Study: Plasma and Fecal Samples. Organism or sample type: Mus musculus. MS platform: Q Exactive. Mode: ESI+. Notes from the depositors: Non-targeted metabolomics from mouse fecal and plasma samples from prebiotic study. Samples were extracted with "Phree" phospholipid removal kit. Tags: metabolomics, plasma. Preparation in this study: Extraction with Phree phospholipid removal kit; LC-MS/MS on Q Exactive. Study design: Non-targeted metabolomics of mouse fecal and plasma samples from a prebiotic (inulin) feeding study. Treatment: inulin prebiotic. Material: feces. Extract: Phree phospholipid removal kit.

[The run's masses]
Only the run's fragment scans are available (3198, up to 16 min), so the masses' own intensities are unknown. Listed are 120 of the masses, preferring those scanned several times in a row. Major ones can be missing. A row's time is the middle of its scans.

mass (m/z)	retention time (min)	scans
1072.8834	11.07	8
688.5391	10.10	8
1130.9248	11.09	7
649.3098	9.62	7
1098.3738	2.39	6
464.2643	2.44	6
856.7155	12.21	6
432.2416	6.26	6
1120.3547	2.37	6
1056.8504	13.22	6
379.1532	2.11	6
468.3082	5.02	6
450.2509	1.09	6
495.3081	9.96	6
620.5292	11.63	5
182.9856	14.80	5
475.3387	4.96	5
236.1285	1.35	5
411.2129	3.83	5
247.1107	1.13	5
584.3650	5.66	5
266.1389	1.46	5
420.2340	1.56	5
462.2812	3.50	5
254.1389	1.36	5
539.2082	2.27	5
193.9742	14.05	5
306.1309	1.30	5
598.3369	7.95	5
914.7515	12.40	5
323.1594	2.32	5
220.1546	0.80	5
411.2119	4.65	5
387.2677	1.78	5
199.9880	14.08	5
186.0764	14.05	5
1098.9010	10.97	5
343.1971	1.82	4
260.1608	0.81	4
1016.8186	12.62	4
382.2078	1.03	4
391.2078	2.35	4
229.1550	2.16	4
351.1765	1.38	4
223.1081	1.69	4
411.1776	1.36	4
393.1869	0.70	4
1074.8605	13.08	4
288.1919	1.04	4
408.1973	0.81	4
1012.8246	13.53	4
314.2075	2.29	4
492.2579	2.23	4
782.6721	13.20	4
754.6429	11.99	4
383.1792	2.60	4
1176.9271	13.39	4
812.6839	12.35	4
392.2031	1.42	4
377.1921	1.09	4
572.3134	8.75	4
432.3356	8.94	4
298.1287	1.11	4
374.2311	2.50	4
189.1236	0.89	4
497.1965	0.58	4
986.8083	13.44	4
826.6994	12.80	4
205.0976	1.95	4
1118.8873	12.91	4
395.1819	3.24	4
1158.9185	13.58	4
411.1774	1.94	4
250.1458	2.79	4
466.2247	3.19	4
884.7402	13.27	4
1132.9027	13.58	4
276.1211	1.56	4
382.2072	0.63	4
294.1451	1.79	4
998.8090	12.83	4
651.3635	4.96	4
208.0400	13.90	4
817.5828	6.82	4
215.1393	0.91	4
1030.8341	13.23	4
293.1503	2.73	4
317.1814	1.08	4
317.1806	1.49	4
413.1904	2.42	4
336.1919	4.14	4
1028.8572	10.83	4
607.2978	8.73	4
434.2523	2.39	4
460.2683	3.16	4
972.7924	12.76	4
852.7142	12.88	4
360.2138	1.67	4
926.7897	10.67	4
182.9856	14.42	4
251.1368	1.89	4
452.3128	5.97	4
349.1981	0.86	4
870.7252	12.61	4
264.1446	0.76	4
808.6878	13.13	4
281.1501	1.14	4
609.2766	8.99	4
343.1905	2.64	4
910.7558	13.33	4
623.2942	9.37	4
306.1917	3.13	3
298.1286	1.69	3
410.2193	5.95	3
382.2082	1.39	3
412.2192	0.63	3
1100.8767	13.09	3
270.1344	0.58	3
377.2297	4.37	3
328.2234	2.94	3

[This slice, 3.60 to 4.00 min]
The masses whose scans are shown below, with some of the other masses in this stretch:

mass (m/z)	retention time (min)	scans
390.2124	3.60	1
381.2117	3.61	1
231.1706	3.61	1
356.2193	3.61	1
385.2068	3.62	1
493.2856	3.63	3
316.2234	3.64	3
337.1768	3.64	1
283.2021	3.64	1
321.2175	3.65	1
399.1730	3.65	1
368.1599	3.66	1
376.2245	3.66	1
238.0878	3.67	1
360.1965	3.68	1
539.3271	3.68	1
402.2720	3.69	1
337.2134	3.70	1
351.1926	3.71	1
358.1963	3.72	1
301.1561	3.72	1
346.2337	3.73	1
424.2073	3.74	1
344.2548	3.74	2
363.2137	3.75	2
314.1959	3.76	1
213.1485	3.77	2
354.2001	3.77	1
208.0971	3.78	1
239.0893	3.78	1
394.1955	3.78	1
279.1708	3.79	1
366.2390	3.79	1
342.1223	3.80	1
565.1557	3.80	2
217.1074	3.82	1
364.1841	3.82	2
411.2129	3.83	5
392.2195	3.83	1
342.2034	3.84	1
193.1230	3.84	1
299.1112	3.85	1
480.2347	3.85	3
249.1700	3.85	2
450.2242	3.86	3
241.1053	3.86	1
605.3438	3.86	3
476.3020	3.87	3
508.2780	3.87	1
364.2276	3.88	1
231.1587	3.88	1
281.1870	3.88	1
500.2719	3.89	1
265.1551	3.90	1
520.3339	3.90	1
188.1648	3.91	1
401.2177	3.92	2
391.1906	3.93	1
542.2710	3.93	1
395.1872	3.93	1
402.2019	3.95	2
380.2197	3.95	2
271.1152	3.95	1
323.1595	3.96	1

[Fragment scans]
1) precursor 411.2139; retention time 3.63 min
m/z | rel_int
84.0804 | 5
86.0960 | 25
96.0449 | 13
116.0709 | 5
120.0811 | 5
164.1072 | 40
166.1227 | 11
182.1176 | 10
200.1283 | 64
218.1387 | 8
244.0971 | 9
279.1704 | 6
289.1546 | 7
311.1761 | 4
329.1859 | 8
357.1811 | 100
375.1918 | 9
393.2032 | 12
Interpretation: Ion C20H31N2O7+, likely [M+H]+ of C20H30N2O7; structure open. Likely class: Carboxylic acids and derivatives.
Peak assignments: m/z 84.0804 C5H10N+; m/z 86.0960 C5H12N+; m/z 96.0449 C5H6NO+; m/z 116.0709 C5H10NO2+; m/z 120.0811 C8H10N+; m/z 164.1072 C10H14NO+; m/z 166.1227 C10H16NO+; m/z 182.1176 C10H16NO2+; m/z 200.1283 C10H18NO3+; m/z 218.1387 C10H20NO4+; m/z 279.1704 C15H23N2O3+; m/z 289.1546 C16H21N2O3+; m/z 311.1761 C19H23N2O2+; m/z 329.1859 C19H25N2O3+; m/z 357.1811 C20H25N2O4+ loss of 3 H2O; m/z 375.1918 C20H27N2O5+ loss of 2 H2O; m/z 393.2032 C20H29N2O6+ loss of H2O

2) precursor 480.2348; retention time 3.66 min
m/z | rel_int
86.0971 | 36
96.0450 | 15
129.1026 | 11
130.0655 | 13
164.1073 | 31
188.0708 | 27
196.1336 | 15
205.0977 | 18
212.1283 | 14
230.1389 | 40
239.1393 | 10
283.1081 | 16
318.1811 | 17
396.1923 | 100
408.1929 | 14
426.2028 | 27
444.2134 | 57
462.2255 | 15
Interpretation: Ion C23H34N3O8+, likely [M+H]+ of C23H33N3O8; structure open. Likely class: Carboxylic acids and derivatives.
Structure candidates for C23H33N3O8 [M+H]+, most likely first: CC(C)CC(NCC(=O)C(O)C(O)C(O)CO)C(=O)NC(Cc1c[nH]c2ccccc12)C(=O)O (in silico) (0.15); CCC(C)C(NCC(=O)C(O)C(O)C(O)CO)C(=O)NC(Cc1c[nH]c2ccccc12)C(=O)O (in silico) (0.04); not listed (0.81)
Peak assignments: m/z 86.0971 C5H12N+; m/z 96.0450 C5H6NO+; m/z 129.1026 C6H13N2O+; m/z 130.0655 C9H8N+; m/z 164.1073 C10H14NO+; m/z 188.0708 C11H10NO2+; m/z 196.1336 C11H18NO2+; m/z 205.0977 C11H13N2O2+; m/z 212.1283 C11H18NO3+; m/z 230.1389 C11H20NO4+; m/z 239.1393 C12H19N2O3+; m/z 318.1811 C17H24N3O3+; m/z 396.1923 C22H26N3O4+; m/z 408.1929 C23H26N3O4+; m/z 426.2028 C23H28N3O5+ loss of 3 H2O; m/z 444.2134 C23H30N3O6+ loss of 2 H2O; m/z 462.2255 C23H32N3O7+ loss of H2O

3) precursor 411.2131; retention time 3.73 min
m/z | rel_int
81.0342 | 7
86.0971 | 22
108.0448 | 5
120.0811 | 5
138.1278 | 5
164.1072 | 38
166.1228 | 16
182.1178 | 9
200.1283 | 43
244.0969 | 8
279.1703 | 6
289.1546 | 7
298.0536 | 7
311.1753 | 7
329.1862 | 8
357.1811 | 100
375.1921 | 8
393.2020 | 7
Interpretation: Ion C20H31N2O7+, likely [M+H]+ of C20H30N2O7; structure open. Likely class: Carboxylic acids and derivatives.
Peak assignments: m/z 81.0342 C5H5O+; m/z 86.0971 C5H12N+; m/z 108.0448 C6H6NO+; m/z 120.0811 C8H10N+; m/z 138.1278 C9H16N+; m/z 164.1072 C10H14NO+; m/z 166.1228 C10H16NO+; m/z 182.1178 C10H16NO2+; m/z 200.1283 C10H18NO3+; m/z 279.1703 C15H23N2O3+; m/z 289.1546 C16H21N2O3+; m/z 311.1753 C19H23N2O2+; m/z 329.1862 C19H25N2O3+; m/z 357.1811 C20H25N2O4+ loss of 3 H2O; m/z 375.1921 C20H27N2O5+ loss of 2 H2O; m/z 393.2020 C20H29N2O6+ loss of H2O

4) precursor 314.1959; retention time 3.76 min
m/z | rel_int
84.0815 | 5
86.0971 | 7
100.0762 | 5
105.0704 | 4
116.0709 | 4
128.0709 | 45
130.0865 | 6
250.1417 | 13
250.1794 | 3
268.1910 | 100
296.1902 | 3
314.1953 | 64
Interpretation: Ion C16H28NO5+, likely [M+H]+ of C16H27NO5; structure open.
Peak assignments: m/z 84.0815 C5H10N+; m/z 86.0971 C5H12N+; m/z 100.0762 C5H10NO+; m/z 105.0704 C8H9+; m/z 116.0709 C5H10NO2+; m/z 128.0709 C6H10NO2+; m/z 130.0865 C6H12NO2+; m/z 268.1910 C15H26NO3+ loss of CH2O2; m/z 314.1953 C16H28NO5+ precursor

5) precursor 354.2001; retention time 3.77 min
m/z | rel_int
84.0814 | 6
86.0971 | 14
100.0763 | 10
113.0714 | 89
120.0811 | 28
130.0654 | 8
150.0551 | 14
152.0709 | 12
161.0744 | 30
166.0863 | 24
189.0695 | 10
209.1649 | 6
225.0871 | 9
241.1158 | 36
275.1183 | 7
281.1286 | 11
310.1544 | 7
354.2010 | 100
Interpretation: [M+Na]+ of C15H29N3O5; a weak lead is Ser-Ile-Leu, CCC(C)C(NC(=O)C(N)CO)C(=O)NC(CC(C)C)C(=O)O or something close to it. Likely class: Carboxylic acids and derivatives. Another ion of the same compound would help confirm this.
Peak assignments: m/z 84.0814 C5H10N+; m/z 86.0971 C5H12N+; m/z 100.0763 C5H10NO+; m/z 113.0714 C5H9N2O+; m/z 120.0811 C8H10N+; m/z 130.0654 C9H8N+; m/z 150.0551 C8H8NO2+; m/z 152.0709 C8H10NO2+; m/z 166.0863 C9H12NO2+; m/z 209.1649 C12H21N2O+; m/z 241.1158 C9H18N2NaO4+; m/z 354.2010 C15H29N3NaO5+ precursor

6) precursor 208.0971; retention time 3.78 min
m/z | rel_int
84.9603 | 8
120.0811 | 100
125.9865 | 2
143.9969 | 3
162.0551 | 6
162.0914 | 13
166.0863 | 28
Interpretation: Putatively N-acetylphenylalanine (C11H13NO3, [M+H]+): CC(=O)NC(Cc1ccccc1)C(=O)O. Belongs to Organic acids and derivatives > Carboxylic acids and derivatives.
Peak assignments: m/z 120.0811 C8H10N+ phenylalanine immonium; m/z 162.0914 C10H12NO+ loss of CH2O2; m/z 166.0863 C9H12NO2+ loss of C2H2O

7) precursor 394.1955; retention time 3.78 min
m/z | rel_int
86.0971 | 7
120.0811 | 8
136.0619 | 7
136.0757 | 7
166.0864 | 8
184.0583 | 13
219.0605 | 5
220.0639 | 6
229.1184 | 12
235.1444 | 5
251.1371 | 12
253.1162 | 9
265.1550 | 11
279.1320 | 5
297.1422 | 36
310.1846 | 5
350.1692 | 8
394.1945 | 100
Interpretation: Small ions: 136.0619 C5H6N5+, 120.0811 C8H10N+, 86.0971 C5H12N+. Possible markers: 136.0619 (protonated adenine), 120.0811 (phenylalanine immonium), 86.0971 (leucine or isoleucine immonium). Formula: undetermined. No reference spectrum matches.

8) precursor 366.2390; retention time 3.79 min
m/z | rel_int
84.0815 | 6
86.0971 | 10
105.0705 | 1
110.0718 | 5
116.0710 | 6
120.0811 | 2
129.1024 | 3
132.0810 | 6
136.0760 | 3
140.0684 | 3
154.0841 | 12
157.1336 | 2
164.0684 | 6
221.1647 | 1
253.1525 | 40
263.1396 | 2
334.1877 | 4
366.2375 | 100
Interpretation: Ion C17H33N3NaO4+, likely [M+Na]+ of C17H33N3O4; structure open.
Peak assignments: m/z 84.0815 C5H10N+; m/z 86.0971 C5H12N+; m/z 110.0718 C5H8N3+; m/z 116.0710 C5H10NO2+; m/z 120.0811 C8H10N+; m/z 129.1024 C6H13N2O+; m/z 132.0810 C9H10N+; m/z 136.0760 C8H10NO+; m/z 140.0684 C5H11NNaO2+; m/z 154.0841 C6H13NNaO2+; m/z 157.1336 C8H17N2O+; m/z 164.0684 C7H11NNaO2+; m/z 253.1525 C11H22N2NaO3+; m/z 366.2375 C17H33N3NaO4+ precursor

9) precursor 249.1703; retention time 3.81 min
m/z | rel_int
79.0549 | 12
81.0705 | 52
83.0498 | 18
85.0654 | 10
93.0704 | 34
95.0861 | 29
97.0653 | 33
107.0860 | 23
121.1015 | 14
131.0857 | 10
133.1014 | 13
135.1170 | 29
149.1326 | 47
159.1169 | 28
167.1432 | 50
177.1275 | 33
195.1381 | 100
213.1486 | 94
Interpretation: Ion C12H25O5+, likely [M+H]+ of C12H24O5; structure open.
Structure candidates for C12H24O5 [M+H]+, most likely first: O=C(O)CCCCCCCCC(O)C(O)CO (in silico) (0.09); O=C(O)CCCCCCCC(O)C(O)CCO (in silico) (0.03); not listed (0.88)
Peak assignments: m/z 79.0549 C6H7+; m/z 81.0705 C6H9+; m/z 83.0498 C5H7O+; m/z 85.0654 C5H9O+; m/z 93.0704 C7H9+; m/z 95.0861 C7H11+; m/z 97.0653 C6H9O+; m/z 107.0860 C8H11+; m/z 121.1015 C9H13+; m/z 131.0857 C10H11+; m/z 133.1014 C10H13+; m/z 135.1170 C10H15+; m/z 149.1326 C11H17+; m/z 159.1169 C12H15+; m/z 167.1432 C11H19O+; m/z 177.1275 C12H17O+; m/z 195.1381 C12H19O2+ loss of 3 H2O; m/z 213.1486 C12H21O3+ loss of 2 H2O

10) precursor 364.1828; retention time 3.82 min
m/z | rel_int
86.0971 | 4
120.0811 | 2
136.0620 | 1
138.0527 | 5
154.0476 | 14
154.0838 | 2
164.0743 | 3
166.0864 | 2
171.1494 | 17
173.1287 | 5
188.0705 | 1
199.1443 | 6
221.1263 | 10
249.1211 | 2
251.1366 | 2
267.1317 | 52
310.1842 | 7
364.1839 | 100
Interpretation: Ion C16H27N3NaO5+, likely [M+Na]+ of C16H27N3O5; structure open. Another ion of the same compound would help confirm this.
Peak assignments: m/z 86.0971 C5H12N+; m/z 120.0811 C8H10N+; m/z 138.0527 C5H9NNaO2+; m/z 154.0476 C5H9NNaO3+; m/z 154.0838 C6H13NNaO2+; m/z 171.1494 C9H19N2O+; m/z 173.1287 C8H17N2O2+; m/z 199.1443 C10H19N2O2+; m/z 221.1263 C10H18N2NaO2+; m/z 249.1211 C11H18N2NaO3+; m/z 267.1317 C11H20N2NaO4+ loss of C5H7NO; m/z 364.1839 C16H27N3NaO5+ precursor

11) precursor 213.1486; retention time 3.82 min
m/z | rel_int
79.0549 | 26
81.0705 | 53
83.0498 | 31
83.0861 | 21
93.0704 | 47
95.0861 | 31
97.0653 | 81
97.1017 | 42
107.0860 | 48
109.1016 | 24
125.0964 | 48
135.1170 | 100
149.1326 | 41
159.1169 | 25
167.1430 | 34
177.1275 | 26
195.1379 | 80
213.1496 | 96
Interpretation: Appears at about the same time as scan 9, and the two masses fit one molecule, C12H24O5, as [M+H]+ there and [M+H-2H2O]+ here. So this ion is probably C12H21O3+.
Peak assignments: m/z 79.0549 C6H7+; m/z 81.0705 C6H9+; m/z 83.0498 C5H7O+; m/z 83.0861 C6H11+; m/z 93.0704 C7H9+; m/z 95.0861 C7H11+; m/z 97.0653 C6H9O+; m/z 97.1017 C7H13+; m/z 107.0860 C8H11+; m/z 109.1016 C8H13+; m/z 125.0964 C8H13O+ loss of C4H8O2; m/z 135.1170 C10H15+ loss of C2H6O3; m/z 149.1326 C11H17+ loss of CH2O2 + H2O; m/z 159.1169 C12H15+ loss of 3 H2O; m/z 167.1430 C11H19O+ loss of CH2O2; m/z 177.1275 C12H17O+ loss of 2 H2O; m/z 195.1379 C12H19O2+ loss of H2O; m/z 213.1496 C12H21O3+ precursor

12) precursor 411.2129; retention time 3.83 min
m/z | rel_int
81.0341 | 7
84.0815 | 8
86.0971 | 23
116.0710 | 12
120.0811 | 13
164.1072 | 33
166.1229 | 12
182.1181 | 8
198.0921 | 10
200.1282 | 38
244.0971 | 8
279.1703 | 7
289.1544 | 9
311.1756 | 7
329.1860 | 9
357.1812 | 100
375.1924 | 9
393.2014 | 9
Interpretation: Ion C20H31N2O7+, likely [M+H]+ of C20H30N2O7; structure open. Likely class: Carboxylic acids and derivatives.
Peak assignments: m/z 81.0341 C5H5O+; m/z 84.0815 C5H10N+; m/z 86.0971 C5H12N+; m/z 116.0710 C5H10NO2+; m/z 120.0811 C8H10N+; m/z 164.1072 C10H14NO+; m/z 166.1229 C10H16NO+; m/z 182.1181 C10H16NO2+; m/z 198.0921 C13H12NO+; m/z 200.1282 C10H18NO3+; m/z 279.1703 C15H23N2O3+; m/z 289.1544 C16H21N2O3+; m/z 311.1756 C19H23N2O2+; m/z 329.1860 C19H25N2O3+; m/z 357.1812 C20H25N2O4+ loss of 3 H2O; m/z 375.1924 C20H27N2O5+ loss of 2 H2O; m/z 393.2014 C20H29N2O6+ loss of H2O

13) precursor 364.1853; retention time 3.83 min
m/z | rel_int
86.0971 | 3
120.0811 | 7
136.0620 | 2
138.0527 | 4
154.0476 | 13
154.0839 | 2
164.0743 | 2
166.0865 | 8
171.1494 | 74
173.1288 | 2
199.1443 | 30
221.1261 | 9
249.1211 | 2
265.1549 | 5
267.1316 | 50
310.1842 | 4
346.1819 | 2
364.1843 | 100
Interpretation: Ion C16H27N3NaO5+, likely [M+Na]+ of C16H27N3O5; structure open. Another ion of the same compound would help confirm this.
Peak assignments: m/z 86.0971 C5H12N+; m/z 120.0811 C8H10N+; m/z 138.0527 C5H9NNaO2+; m/z 154.0476 C5H9NNaO3+; m/z 166.0865 C9H12NO2+; m/z 171.1494 C9H19N2O+; m/z 199.1443 C10H19N2O2+; m/z 221.1261 C10H18N2NaO2+; m/z 265.1549 C14H21N2O3+ loss of C2H6NNaO2; m/z 267.1316 C11H20N2NaO4+ loss of C5H7NO; m/z 364.1843 C16H27N3NaO5+ precursor

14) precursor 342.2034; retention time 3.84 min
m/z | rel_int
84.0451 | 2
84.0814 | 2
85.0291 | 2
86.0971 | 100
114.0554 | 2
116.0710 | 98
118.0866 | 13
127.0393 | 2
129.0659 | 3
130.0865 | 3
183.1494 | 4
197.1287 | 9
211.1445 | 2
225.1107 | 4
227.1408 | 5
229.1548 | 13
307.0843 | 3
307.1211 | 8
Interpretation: Elutes with scan 10, and together they fit one molecule, C16H27N3O5, as [M+Na]+ there and [M+H]+ here. That would make the ion C16H28N3O5+.
Peak assignments: m/z 86.0971 C5H12N+; m/z 116.0710 C5H10NO2+; m/z 118.0866 C5H12NO2+; m/z 197.1287 C10H17N2O2+; m/z 229.1548 C11H21N2O3+

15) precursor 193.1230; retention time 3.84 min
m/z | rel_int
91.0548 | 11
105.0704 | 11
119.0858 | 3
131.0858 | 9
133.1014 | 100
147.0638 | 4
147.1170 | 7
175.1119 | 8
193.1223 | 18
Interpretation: Composition C12H17O2+; not identified further.
Structure candidates for C12H16O2 [M+H]+, most likely first: CC(=O)OC1CC2CC1C1CC=CC21 (0.21); C=C(C)C1C=CC2(C)OC(=O)CC2C1 (0.06); not listed (0.73)
Peak assignments: m/z 91.0548 C7H7+; m/z 105.0704 C8H9+ loss of C4H8O2; m/z 131.0858 C10H11+ loss of C2H6O2; m/z 133.1014 C10H13+ loss of C2H4O2; m/z 147.1170 C11H15+ loss of CH2O2; m/z 175.1119 C12H15O+ loss of H2O; m/z 193.1223 C12H17O2+ precursor

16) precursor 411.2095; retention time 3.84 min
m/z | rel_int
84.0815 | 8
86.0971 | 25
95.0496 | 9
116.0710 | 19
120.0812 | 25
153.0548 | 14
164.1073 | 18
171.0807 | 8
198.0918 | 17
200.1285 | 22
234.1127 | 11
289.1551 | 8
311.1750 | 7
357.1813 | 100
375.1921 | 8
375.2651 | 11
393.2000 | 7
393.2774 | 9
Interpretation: Small ions: 164.1073 C10H14NO+, 153.0548 C8H9O3+, 120.0812 C8H10N+, 116.0710 C5H10NO2+, 95.0496 C6H7O+, 86.0971 C5H12N+, 84.0815 C5H10N+. Possible markers: 120.0812 (phenylalanine immonium), 86.0971 (leucine or isoleucine immonium). Formula: undetermined. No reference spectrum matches.

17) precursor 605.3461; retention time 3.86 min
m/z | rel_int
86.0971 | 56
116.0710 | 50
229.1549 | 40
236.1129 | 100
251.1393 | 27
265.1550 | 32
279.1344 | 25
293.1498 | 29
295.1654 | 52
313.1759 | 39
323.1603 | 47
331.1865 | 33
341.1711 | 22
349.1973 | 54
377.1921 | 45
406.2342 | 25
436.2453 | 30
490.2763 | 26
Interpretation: Small ions: 116.0710 C5H10NO2+, 86.0971 C5H12N+. Possible markers: 86.0971 (leucine or isoleucine immonium). Formula: undetermined. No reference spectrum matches.

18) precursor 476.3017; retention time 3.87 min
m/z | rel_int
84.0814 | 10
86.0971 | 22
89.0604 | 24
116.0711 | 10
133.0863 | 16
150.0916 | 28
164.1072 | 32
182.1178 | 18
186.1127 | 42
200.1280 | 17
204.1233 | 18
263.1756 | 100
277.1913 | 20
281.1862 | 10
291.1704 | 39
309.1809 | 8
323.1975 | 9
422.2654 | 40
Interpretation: Tentative composition C27H42NO6+. This spectrum alone may not be enough to confirm it.
Peak assignments: m/z 84.0814 C5H10N+; m/z 86.0971 C5H12N+; m/z 116.0711 C5H10NO2+; m/z 150.0916 C9H12NO+; m/z 164.1072 C10H14NO+; m/z 182.1178 C10H16NO2+; m/z 186.1127 C9H16NO3+; m/z 200.1280 C10H18NO3+; m/z 204.1233 C9H18NO4+; m/z 422.2654 C24H38O6+•

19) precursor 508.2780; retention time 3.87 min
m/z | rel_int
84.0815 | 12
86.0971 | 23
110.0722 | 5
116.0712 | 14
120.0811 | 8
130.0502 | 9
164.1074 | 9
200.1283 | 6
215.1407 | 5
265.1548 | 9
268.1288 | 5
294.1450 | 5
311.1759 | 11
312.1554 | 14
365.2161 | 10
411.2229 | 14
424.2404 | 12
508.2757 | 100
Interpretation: Small ions: 164.1074 C10H14NO+, 130.0502 C5H8NO3+, 120.0811 C8H10N+, 116.0712 C5H10NO2+, 86.0971 C5H12N+, 84.0815 C5H10N+. Possible markers: 120.0811 (phenylalanine immonium), 86.0971 (leucine or isoleucine immonium), 84.0815 (lysine or pipecolate immonium). Formula: undetermined. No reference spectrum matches.

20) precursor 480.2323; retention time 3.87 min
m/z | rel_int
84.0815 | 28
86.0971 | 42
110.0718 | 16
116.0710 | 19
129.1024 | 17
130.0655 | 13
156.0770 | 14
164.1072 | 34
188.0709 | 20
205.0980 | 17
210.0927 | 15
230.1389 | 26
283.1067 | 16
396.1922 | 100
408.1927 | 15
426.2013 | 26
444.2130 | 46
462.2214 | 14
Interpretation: Ion C23H34N3O8+, likely [M+H]+ of C23H33N3O8; structure open. Likely class: Carboxylic acids and derivatives.
Structure candidates for C23H33N3O8 [M+H]+, most likely first: CC(C)CC(NCC(=O)C(O)C(O)C(O)CO)C(=O)NC(Cc1c[nH]c2ccccc12)C(=O)O (in silico) (0.12); not listed (0.88)
Peak assignments: m/z 84.0815 C5H10N+; m/z 86.0971 C5H12N+; m/z 110.0718 C5H8N3+; m/z 116.0710 C5H10NO2+; m/z 129.1024 C6H13N2O+; m/z 130.0655 C9H8N+; m/z 156.0770 C6H10N3O2+; m/z 164.1072 C10H14NO+; m/z 188.0709 C11H10NO2+; m/z 205.0980 C11H13N2O2+; m/z 210.0927 C14H12NO+; m/z 230.1389 C11H20NO4+; m/z 283.1067 C13H17NO6+•; m/z 396.1922 C22H26N3O4+; m/z 408.1927 C23H26N3O4+; m/z 444.2130 C23H30N3O6+ loss of 2 H2O

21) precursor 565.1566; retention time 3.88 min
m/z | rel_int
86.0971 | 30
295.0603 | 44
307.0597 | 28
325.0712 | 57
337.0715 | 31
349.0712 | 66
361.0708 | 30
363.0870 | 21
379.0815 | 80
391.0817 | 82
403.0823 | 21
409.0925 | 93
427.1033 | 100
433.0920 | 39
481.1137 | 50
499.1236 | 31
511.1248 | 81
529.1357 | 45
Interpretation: [M+H]+ of Isoschaftoside (C26H28O14); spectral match. O=c1cc(-c2ccc(O)cc2)oc2c(C3OC(CO)C(O)C(O)C3O)c(O)c(C3OCC(O)C(O)C3O)c(O)c12 Ambiguous: Schaftoside (O=c1cc(-c2ccc(O)cc2)oc2c(C3OCC(O)C(O)C3O)c(O)c(C3OC(CO)C(O)C(O)C3O)c(O)c12) fits too. Compound class: Phenylpropanoids and polyketides / Flavonoids.
Peak assignments: m/z 295.0603 C17H11O5+; m/z 307.0597 C18H11O5+; m/z 325.0712 C18H13O6+; m/z 337.0715 C19H13O6+; m/z 403.0823 C23H15O7+; m/z 427.1033 C22H19O9+; m/z 433.0920 C24H17O8+; m/z 481.1137 C25H21O10+; m/z 499.1236 C25H23O11+; m/z 511.1248 C26H23O11+ loss of 3 H2O; m/z 529.1357 C26H25O12+ loss of 2 H2O

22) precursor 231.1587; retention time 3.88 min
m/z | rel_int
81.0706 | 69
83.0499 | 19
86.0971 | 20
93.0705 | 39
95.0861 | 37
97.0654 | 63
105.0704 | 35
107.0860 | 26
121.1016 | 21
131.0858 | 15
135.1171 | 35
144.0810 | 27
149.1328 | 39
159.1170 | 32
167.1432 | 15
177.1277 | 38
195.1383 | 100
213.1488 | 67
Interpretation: Appears at about the same time as scan 9, and the two masses fit one molecule, C12H24O5, as [M+H]+ there and [M+H-H2O]+ here. From this scan alone: Neutral losses: H2O to 213.1488, 2 H2O to 195.1383, 3 H2O to 177.1277, CH2O2 + H2O to 167.1432. Small ions: 144.0810 C10H10N+, 97.0654 C6H9O+, 95.0861 C7H11+, 86.0971 C5H12N+, 83.0499 C5H7O+, 81.0706 C6H9+. Possible markers: 86.0971 (leucine or isoleucine immonium). Formula: undetermined. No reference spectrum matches.

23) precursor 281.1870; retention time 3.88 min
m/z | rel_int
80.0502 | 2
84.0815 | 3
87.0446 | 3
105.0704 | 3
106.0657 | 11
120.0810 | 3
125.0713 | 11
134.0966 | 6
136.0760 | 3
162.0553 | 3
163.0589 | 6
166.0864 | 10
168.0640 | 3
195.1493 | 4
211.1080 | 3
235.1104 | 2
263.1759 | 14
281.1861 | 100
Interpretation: Tentative composition C15H25N2O3+.
Peak assignments: m/z 80.0502 C5H6N+; m/z 84.0815 C5H10N+; m/z 87.0446 C4H7O2+; m/z 105.0704 C8H9+; m/z 106.0657 C7H8N+; m/z 120.0810 C8H10N+; m/z 125.0713 C6H9N2O+; m/z 134.0966 C9H12N+; m/z 136.0760 C8H10NO+; m/z 166.0864 C9H12NO2+; m/z 195.1493 C11H19N2O+ loss of C4H6O2; m/z 211.1080 C10H15N2O3+ loss of C5H10; m/z 263.1759 C15H23N2O2+ loss of H2O; m/z 281.1861 C15H25N2O3+ precursor

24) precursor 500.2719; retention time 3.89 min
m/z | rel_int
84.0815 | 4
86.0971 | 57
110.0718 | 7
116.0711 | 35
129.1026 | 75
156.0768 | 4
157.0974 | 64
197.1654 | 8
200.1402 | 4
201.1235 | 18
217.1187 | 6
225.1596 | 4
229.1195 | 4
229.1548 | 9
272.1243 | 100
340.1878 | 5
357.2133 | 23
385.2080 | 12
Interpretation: Ion C22H38N5O8+, likely [M+H]+ of C22H37N5O8; structure open.
Peak assignments: m/z 84.0815 C5H10N+; m/z 86.0971 C5H12N+; m/z 110.0718 C5H8N3+; m/z 116.0711 C5H10NO2+; m/z 129.1026 C6H13N2O+; m/z 157.0974 C7H13N2O2+; m/z 197.1654 C11H21N2O+; m/z 201.1235 C9H17N2O3+; m/z 217.1187 C9H17N2O4+; m/z 225.1596 C12H21N2O2+; m/z 229.1548 C11H21N2O3+; m/z 272.1243 C11H18N3O5+; m/z 340.1878 C16H26N3O5+; m/z 357.2133 C16H29N4O5+; m/z 385.2080 C17H29N4O6+

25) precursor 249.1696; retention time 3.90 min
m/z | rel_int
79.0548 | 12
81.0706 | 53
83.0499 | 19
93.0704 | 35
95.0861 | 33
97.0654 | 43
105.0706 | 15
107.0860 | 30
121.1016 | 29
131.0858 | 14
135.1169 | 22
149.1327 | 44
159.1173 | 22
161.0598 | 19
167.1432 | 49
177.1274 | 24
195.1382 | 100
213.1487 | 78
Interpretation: Neutral losses: 2 H2O to 213.1487, 3 H2O to 195.1382. Tentative formulas, best first: C12H25O5+ 0.86. Top candidate: [M+H]+ of C12H24O5. If C12H25O5+: fragments: 213.1487 C12H21O3+, 195.1382 C12H19O2+, 177.1274 C12H17O+, 167.1432 C11H19O+, 159.1173 C12H15+, 149.1327 C11H17+, 135.1169 C10H15+, 131.0858 C10H11+, 121.1016 C9H13+, 107.0860 C8H11+, 105.0706 C8H9+, 97.0654 C6H9O+, 95.0861 C7H11+, 93.0704 C7H9+, 83.0499 C5H7O+, 81.0706 C6H9+, 79.0548 C6H7+. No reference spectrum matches.

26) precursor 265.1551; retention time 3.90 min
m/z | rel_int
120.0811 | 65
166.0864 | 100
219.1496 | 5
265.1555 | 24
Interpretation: Composition C14H21N2O3+; not identified further. Likely class: Carboxylic acids and derivatives.
Peak assignments: m/z 120.0811 C8H10N+; m/z 166.0864 C9H12NO2+ loss of C5H9NO; m/z 219.1496 C13H19N2O+ loss of CH2O2; m/z 265.1555 C14H21N2O3+ precursor

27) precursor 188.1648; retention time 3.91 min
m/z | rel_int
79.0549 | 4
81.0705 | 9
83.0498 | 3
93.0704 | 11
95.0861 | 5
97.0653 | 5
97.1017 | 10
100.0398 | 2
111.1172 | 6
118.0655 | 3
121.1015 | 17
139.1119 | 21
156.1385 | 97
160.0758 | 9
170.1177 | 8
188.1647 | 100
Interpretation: Composition C10H22NO2+; not identified further.
Peak assignments: m/z 81.0705 C6H9+; m/z 93.0704 C7H9+; m/z 95.0861 C7H11+; m/z 97.0653 C6H9O+; m/z 97.1017 C7H13+ loss of C3H9NO2; m/z 111.1172 C8H15+ loss of C2H7NO2; m/z 121.1015 C9H13+; m/z 139.1119 C9H15O+; m/z 156.1385 C9H18NO+ loss of CH4O; m/z 188.1647 C10H22NO2+ precursor

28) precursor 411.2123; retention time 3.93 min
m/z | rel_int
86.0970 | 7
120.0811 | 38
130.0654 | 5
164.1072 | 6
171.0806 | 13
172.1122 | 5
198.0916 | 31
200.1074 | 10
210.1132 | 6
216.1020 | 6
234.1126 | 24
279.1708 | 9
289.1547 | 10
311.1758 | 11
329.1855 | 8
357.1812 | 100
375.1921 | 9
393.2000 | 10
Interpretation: Ion C20H31N2O7+, likely [M+H]+ of C20H30N2O7; structure open. Likely class: Carboxylic acids and derivatives.
Peak assignments: m/z 86.0970 C5H12N+; m/z 120.0811 C8H10N+; m/z 130.0654 C9H8N+; m/z 164.1072 C10H14NO+; m/z 171.0806 C12H11O+; m/z 172.1122 C12H14N+; m/z 198.0916 C13H12NO+; m/z 200.1074 C13H14NO+; m/z 210.1132 C11H16NO3+; m/z 216.1020 C13H14NO2+; m/z 234.1126 C13H16NO3+; m/z 279.1708 C15H23N2O3+; m/z 289.1547 C16H21N2O3+; m/z 311.1758 C19H23N2O2+; m/z 329.1855 C19H25N2O3+; m/z 357.1812 C20H25N2O4+ loss of 3 H2O; m/z 375.1921 C20H27N2O5+ loss of 2 H2O

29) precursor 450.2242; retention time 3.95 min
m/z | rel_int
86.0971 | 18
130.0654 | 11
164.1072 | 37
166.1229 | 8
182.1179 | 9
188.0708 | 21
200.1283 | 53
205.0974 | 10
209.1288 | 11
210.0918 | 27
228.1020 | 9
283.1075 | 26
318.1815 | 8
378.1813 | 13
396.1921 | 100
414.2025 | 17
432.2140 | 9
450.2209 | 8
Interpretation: Ion C22H32N3O7+, likely [M+H]+ of C22H31N3O7; structure open.
Peak assignments: m/z 86.0971 C5H12N+; m/z 130.0654 C9H8N+; m/z 164.1072 C10H14NO+; m/z 166.1229 C10H16NO+; m/z 182.1179 C10H16NO2+; m/z 188.0708 C11H10NO2+; m/z 200.1283 C10H18NO3+; m/z 205.0974 C11H13N2O2+; m/z 209.1288 C11H17N2O2+; m/z 210.0918 C14H12NO+; m/z 228.1020 C14H14NO2+; m/z 318.1815 C17H24N3O3+; m/z 378.1813 C22H24N3O3+; m/z 396.1921 C22H26N3O4+ loss of 3 H2O; m/z 414.2025 C22H28N3O5+ loss of 2 H2O; m/z 432.2140 C22H30N3O6+ loss of H2O; m/z 450.2209 C22H32N3O7+ precursor

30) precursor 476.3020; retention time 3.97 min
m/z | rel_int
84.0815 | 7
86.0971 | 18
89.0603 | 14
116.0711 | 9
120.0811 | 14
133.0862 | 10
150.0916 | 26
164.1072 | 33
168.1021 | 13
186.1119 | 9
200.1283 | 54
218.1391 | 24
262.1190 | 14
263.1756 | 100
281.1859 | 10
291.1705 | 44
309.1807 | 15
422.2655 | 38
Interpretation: Small ions: 164.1072 C10H14NO+, 150.0916 C9H12NO+, 133.0862 C6H13O3+, 120.0811 C8H10N+, 116.0711 C5H10NO2+, 89.0603 C4H9O2+, 86.0971 C5H12N+, 84.0815 C5H10N+. Possible markers: 86.0971 (leucine or isoleucine immonium). Formula: undetermined. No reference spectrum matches.

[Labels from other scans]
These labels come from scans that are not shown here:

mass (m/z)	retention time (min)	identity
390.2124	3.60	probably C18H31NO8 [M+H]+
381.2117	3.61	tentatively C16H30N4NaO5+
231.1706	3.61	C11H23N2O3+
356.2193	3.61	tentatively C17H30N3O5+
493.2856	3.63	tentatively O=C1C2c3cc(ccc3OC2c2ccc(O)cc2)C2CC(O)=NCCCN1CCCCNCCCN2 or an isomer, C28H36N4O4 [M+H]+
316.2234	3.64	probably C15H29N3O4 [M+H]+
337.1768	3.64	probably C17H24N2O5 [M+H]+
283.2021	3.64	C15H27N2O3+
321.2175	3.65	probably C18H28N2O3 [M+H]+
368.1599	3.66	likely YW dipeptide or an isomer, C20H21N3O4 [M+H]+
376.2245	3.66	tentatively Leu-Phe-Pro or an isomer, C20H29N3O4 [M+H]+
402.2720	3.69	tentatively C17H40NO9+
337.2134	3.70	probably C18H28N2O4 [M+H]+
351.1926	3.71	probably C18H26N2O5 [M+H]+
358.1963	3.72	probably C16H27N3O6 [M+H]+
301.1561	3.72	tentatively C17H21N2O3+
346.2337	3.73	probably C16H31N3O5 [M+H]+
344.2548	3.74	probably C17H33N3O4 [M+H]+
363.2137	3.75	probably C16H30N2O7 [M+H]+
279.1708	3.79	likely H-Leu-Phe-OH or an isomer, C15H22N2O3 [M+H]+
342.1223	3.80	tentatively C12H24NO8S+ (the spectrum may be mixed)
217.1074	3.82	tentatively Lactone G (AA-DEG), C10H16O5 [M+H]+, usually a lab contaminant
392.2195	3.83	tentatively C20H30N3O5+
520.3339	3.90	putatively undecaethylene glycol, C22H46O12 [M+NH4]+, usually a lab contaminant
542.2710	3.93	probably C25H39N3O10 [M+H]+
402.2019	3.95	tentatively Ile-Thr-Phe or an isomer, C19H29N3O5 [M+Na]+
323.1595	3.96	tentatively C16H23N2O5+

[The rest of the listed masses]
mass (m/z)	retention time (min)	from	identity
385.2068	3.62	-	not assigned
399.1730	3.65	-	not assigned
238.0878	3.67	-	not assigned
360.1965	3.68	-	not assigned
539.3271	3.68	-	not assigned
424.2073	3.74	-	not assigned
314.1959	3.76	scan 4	probably C16H27NO5 [M+H]+
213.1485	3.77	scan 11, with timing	probably [M+H-2H2O]+ of the molecule that gives 249.1700 (C12H24O5)
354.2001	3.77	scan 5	tentatively Ser-Ile-Leu or an isomer, C15H29N3O5 [M+Na]+
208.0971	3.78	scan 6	putatively N-acetylphenylalanine, C11H13NO3 [M+H]+
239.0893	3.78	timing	probably [M+Na]+ of the molecule that gives 217.1074 (tentatively Lactone G (AA-DEG)), usually a lab contaminant
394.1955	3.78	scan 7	not assigned
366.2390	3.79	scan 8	probably C17H33N3O4 [M+Na]+
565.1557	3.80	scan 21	putatively Isoschaftoside or an isomer, C26H28O14 [M+H]+
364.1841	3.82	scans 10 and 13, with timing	probably [M+Na]+ of the molecule that gives 342.2034 (C16H27N3O5)
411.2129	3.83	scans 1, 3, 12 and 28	probably C20H30N2O7 [M+H]+
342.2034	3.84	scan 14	probably C16H27N3O5 [M+H]+
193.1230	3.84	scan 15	C12H17O2+
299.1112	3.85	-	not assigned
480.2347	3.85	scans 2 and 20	probably C23H33N3O8 [M+H]+
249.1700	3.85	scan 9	probably C12H24O5 [M+H]+
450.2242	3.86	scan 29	probably C22H31N3O7 [M+H]+
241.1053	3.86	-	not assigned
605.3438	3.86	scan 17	not assigned
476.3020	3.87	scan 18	tentatively C27H42NO6+
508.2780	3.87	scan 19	not assigned
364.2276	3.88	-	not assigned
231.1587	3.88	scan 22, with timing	probably [M+H-H2O]+ of the molecule that gives 249.1700 (C12H24O5)
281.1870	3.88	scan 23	tentatively C15H25N2O3+
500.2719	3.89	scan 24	probably C22H37N5O8 [M+H]+
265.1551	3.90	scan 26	C14H21N2O3+
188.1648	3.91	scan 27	C10H22NO2+
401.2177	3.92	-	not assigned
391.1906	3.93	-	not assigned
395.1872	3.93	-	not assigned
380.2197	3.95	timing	probably [M+H]+ of the molecule that gives 402.2019 (tentatively Ile-Thr-Phe or an isomer)
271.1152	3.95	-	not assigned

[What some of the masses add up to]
- At 3.82 min, 2 masses probably come from one molecule, tentatively Lactone G (AA-DEG) (C10H16O5), usually a lab contaminant: 217.1074 [M+H]+ and 239.0893 [M+Na]+.
- At 3.84 min, 2 masses probably come from one molecule, C16H27N3O5: 342.2034 [M+H]+ and 364.1841 [M+Na]+.
- At 3.85 min, 3 masses probably come from one molecule, C12H24O5: 249.1700 [M+H]+, 231.1587 [M+H-H2O]+ and 213.1485 [M+H-2H2O]+.
- At 3.95 min, 2 masses probably come from one molecule, tentatively Ile-Thr-Phe or an isomer (C19H29N3O5): 402.2019 [M+Na]+ and 380.2197 [M+H]+.